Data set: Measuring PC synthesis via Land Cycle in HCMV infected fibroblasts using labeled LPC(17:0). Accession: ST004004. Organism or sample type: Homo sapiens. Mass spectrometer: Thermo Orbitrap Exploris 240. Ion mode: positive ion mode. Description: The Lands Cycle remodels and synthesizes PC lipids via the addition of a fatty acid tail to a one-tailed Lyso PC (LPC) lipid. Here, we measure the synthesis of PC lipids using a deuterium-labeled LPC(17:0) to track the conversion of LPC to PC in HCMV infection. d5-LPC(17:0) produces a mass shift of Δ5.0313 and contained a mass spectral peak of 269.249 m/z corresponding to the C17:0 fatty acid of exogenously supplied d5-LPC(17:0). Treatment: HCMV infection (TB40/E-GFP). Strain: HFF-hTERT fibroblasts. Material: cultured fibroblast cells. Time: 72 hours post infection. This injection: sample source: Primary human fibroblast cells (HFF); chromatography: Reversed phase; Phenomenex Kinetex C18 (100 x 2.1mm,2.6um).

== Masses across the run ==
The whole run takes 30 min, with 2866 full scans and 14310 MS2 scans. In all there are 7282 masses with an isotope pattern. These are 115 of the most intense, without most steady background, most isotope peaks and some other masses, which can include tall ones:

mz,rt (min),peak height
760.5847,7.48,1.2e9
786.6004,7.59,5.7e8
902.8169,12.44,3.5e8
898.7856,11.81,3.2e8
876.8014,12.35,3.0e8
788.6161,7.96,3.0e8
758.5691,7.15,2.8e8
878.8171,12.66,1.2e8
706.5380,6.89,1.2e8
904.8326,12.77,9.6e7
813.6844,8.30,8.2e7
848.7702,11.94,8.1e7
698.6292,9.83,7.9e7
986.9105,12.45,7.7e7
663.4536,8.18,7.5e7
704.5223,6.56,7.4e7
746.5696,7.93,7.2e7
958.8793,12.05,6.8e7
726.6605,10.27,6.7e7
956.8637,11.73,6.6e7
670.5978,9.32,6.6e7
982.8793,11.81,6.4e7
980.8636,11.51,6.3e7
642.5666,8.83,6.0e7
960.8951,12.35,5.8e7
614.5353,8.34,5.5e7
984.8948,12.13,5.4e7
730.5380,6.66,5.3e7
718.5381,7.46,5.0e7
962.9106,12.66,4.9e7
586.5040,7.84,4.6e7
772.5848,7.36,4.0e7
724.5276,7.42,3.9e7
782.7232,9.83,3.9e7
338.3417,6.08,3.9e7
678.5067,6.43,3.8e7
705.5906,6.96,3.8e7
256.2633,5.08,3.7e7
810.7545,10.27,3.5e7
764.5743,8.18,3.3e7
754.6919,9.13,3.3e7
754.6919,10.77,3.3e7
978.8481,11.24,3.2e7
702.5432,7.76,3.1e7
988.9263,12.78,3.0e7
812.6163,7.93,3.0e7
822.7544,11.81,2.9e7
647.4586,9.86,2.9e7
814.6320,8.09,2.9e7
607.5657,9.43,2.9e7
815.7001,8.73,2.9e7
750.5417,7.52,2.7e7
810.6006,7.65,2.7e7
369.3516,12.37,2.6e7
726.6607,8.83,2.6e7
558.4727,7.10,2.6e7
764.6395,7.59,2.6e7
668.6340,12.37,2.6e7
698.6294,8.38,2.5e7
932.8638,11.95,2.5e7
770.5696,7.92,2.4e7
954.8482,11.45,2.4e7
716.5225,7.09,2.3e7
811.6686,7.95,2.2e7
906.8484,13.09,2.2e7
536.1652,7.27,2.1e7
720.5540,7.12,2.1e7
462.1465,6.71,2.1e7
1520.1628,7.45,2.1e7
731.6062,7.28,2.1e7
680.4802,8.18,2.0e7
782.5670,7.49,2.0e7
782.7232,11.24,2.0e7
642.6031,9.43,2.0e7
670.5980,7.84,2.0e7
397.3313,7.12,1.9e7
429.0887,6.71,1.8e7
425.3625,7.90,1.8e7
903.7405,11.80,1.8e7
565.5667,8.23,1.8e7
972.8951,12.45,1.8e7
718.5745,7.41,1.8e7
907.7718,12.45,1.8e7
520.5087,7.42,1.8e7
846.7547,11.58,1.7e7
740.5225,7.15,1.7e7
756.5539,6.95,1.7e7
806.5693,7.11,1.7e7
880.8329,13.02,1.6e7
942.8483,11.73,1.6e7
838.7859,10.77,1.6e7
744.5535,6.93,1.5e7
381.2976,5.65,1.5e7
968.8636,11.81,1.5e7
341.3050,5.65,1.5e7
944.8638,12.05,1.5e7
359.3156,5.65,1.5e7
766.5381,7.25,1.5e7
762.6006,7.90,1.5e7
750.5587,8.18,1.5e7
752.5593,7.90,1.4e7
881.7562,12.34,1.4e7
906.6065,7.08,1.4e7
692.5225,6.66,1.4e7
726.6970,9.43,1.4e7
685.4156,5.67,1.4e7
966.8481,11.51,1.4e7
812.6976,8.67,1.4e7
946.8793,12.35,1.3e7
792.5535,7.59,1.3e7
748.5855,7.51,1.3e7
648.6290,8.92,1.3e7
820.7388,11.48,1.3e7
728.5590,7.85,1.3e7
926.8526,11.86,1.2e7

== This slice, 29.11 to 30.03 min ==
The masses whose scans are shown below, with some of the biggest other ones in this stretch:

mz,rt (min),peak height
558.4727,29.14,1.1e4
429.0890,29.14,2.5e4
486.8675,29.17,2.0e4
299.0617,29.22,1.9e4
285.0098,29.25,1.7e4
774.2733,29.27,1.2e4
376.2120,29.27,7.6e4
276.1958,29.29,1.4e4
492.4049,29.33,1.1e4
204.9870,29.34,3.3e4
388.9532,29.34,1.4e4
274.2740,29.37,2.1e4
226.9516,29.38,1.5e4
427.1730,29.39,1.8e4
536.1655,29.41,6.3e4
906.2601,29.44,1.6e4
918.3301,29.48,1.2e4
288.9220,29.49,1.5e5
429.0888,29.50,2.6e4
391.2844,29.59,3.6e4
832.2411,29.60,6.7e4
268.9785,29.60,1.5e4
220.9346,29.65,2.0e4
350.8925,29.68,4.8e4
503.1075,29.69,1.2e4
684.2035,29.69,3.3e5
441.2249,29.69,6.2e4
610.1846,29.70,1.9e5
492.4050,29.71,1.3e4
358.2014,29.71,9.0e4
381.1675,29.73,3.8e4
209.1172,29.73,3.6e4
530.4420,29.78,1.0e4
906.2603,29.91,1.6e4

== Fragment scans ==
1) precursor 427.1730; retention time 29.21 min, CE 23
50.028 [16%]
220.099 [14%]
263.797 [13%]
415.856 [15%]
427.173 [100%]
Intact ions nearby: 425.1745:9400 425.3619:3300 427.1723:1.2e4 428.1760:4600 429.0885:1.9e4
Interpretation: Best ion formula, uncertain: C22H28NaO7+. Another ion of the same compound would help confirm this.

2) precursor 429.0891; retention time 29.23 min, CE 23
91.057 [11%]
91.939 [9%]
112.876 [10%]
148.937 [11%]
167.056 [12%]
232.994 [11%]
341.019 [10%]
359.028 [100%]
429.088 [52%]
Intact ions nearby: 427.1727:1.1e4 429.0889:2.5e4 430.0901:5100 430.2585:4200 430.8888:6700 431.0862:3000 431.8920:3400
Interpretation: Reads as siloxane background ion.

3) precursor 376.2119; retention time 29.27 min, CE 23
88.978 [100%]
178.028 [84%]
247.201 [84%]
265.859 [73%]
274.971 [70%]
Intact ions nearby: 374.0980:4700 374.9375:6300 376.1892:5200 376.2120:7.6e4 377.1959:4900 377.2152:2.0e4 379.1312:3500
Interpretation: Best ion formula, uncertain: C21H30NO5+. Another ion of the same compound would help confirm this. Much of the strong signal is not assigned to this ion.

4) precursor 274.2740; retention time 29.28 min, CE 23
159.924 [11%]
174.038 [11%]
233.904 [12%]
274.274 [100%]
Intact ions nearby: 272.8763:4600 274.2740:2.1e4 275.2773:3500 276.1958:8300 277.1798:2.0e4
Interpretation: Best ion formula, uncertain: C16H36NO2+.

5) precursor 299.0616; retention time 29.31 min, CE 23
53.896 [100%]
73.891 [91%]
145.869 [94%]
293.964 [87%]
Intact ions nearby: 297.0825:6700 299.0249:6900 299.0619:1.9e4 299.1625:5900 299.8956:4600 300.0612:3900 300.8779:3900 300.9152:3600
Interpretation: Reads as inorganic or metal-containing ion.

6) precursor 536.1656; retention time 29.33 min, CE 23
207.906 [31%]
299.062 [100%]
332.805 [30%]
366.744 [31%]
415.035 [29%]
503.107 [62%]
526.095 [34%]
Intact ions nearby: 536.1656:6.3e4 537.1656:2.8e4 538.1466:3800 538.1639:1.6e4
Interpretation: Reads as siloxane background ion. This scan alone may not settle the call.

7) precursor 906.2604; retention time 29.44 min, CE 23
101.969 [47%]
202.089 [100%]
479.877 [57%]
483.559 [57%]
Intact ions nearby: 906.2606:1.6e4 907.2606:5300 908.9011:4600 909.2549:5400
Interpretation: Reads as siloxane background ion. This scan alone may not settle the call.

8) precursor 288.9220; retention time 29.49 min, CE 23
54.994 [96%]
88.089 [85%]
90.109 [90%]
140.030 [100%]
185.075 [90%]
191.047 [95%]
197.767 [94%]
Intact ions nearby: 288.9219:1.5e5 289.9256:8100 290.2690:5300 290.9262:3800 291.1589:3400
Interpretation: Reads as inorganic or metal-containing ion. This scan alone may not settle the call.

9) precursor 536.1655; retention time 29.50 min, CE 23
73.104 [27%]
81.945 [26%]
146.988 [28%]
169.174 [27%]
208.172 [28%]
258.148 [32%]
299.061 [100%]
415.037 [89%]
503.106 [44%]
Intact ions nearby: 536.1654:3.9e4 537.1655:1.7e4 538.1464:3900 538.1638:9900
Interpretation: Reads as siloxane background ion. This scan alone may not settle the call.

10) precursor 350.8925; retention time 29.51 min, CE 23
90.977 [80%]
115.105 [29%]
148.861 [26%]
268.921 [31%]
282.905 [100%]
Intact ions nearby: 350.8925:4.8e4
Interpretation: Reads as inorganic or metal-containing ion.

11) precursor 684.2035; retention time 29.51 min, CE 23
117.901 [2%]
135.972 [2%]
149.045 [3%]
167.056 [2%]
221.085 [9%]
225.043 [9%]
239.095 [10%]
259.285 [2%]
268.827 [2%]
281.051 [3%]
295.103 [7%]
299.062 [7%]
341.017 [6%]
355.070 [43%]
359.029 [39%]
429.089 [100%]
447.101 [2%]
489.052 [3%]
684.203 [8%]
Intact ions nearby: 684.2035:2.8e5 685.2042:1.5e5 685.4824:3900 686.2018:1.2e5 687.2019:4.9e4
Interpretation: Reads as siloxane background ion.

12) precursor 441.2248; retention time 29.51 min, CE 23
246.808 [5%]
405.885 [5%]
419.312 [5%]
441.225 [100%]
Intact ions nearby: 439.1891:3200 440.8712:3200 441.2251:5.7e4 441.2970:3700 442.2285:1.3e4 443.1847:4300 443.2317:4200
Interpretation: Best ion formula, uncertain: C24H34NaO6+. This scan alone may not settle the call.

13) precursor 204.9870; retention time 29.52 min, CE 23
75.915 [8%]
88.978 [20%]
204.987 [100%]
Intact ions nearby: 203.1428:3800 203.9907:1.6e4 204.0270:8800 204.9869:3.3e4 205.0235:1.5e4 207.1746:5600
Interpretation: Reads as inorganic or metal-containing ion. This scan alone may not settle the call.

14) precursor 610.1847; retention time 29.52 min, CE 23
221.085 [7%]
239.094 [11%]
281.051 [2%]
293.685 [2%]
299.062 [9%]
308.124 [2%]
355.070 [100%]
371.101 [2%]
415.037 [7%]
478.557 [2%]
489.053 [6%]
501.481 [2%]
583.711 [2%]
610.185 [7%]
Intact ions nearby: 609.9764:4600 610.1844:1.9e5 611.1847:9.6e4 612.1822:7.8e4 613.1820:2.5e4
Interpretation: Reads as siloxane background ion.

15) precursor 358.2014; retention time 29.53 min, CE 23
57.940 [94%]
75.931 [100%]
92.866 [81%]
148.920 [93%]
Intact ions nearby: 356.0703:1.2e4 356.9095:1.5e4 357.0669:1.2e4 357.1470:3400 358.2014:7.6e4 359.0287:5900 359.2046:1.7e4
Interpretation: Best ion formula, uncertain: C21H28NO4+. Much of the strong signal is not assigned to this ion.

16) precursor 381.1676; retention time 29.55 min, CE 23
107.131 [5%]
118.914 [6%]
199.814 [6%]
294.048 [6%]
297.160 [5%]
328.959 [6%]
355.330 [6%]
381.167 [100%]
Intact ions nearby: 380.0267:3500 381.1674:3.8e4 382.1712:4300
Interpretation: Best ion formula, uncertain: C21H26NaO5+.

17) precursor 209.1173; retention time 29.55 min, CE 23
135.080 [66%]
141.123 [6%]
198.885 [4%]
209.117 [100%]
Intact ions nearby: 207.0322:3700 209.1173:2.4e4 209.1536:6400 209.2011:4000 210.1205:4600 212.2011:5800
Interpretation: The ion is C12H17O3+.
Peak assignments:
135.080 = C9H11O+ loss of C3H6O2
209.117 = precursor

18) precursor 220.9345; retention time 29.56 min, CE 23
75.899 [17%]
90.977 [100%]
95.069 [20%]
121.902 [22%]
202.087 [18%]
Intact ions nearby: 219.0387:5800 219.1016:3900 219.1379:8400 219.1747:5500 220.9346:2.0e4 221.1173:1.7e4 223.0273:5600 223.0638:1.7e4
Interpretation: Reads as inorganic or metal-containing ion.

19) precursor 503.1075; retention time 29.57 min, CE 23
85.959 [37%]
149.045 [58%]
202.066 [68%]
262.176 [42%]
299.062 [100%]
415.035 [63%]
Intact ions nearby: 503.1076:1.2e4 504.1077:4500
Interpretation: Reads as siloxane background ion.

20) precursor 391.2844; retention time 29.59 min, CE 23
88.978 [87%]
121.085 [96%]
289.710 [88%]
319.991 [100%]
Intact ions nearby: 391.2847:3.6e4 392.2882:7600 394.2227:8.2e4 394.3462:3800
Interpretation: Best ion formula, uncertain: C24H39O4+. Much of the strong signal is not assigned to this ion.

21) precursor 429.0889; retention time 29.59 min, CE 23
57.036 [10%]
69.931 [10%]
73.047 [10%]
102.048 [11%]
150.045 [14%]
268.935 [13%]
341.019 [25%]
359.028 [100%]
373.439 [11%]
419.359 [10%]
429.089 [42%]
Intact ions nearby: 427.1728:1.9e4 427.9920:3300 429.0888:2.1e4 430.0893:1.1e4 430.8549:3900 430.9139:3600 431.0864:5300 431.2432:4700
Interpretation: Reads as siloxane background ion.

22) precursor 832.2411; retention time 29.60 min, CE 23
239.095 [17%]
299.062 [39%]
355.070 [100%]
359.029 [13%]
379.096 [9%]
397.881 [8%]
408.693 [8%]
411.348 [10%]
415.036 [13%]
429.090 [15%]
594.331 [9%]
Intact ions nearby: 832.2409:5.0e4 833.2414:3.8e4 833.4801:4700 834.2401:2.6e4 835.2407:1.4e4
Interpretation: Reads as siloxane background ion.

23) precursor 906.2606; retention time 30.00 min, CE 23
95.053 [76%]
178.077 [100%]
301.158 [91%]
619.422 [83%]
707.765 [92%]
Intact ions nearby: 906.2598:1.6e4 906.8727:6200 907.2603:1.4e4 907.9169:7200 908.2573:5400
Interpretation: Reads as siloxane background ion. This scan alone may not settle the call.

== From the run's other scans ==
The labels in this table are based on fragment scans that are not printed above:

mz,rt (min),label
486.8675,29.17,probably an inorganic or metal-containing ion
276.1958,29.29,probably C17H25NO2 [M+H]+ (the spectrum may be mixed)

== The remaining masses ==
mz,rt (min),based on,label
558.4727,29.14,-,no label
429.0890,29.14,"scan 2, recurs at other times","probably a siloxane background ion (perhaps background, or a peak's tail)"
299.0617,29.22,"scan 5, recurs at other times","probably an inorganic or metal-containing ion (perhaps background, or a peak's tail)"
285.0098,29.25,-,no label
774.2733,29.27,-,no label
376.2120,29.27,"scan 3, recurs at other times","tentatively C21H30NO5+ (the spectrum may be mixed) (perhaps background, or a peak's tail)"
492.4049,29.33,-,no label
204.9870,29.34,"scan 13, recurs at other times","probably an inorganic or metal-containing ion (perhaps background, or a peak's tail)"
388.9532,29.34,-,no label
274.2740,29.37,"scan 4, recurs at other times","tentatively C16H36NO2+ (perhaps background, or a peak's tail)"
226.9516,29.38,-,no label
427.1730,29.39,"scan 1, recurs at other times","tentatively C22H28NaO7+ (perhaps background, or a peak's tail)"
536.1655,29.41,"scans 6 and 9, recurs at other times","probably a siloxane background ion (perhaps background, or a peak's tail)"
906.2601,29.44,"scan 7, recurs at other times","probably a siloxane background ion (perhaps background, or a peak's tail)"
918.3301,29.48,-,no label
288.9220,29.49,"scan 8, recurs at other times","probably an inorganic or metal-containing ion (perhaps background, or a peak's tail)"
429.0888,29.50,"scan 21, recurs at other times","probably a siloxane background ion (perhaps background, or a peak's tail)"
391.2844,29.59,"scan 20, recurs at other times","tentatively C24H39O4+ (the spectrum may be mixed) (perhaps background, or a peak's tail)"
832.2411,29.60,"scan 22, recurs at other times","probably a siloxane background ion (perhaps background, or a peak's tail)"
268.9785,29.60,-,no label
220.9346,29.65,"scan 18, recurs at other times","probably an inorganic or metal-containing ion (perhaps background, or a peak's tail)"
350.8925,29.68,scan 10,probably an inorganic or metal-containing ion
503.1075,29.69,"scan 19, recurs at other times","probably a siloxane background ion (perhaps background, or a peak's tail)"
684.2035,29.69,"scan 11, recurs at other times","probably a siloxane background ion (perhaps background, or a peak's tail)"
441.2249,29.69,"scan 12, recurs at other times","tentatively C24H34NaO6+ (perhaps background, or a peak's tail)"
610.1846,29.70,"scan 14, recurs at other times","probably a siloxane background ion (perhaps background, or a peak's tail)"
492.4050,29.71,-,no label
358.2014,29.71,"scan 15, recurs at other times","tentatively C21H28NO4+ (the spectrum may be mixed) (perhaps background, or a peak's tail)"
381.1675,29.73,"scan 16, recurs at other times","tentatively C21H26NaO5+ (perhaps background, or a peak's tail)"
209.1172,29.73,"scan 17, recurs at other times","C12H17O3+ (perhaps background, or a peak's tail)"
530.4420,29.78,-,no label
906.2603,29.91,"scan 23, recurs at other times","probably a siloxane background ion (perhaps background, or a peak's tail)"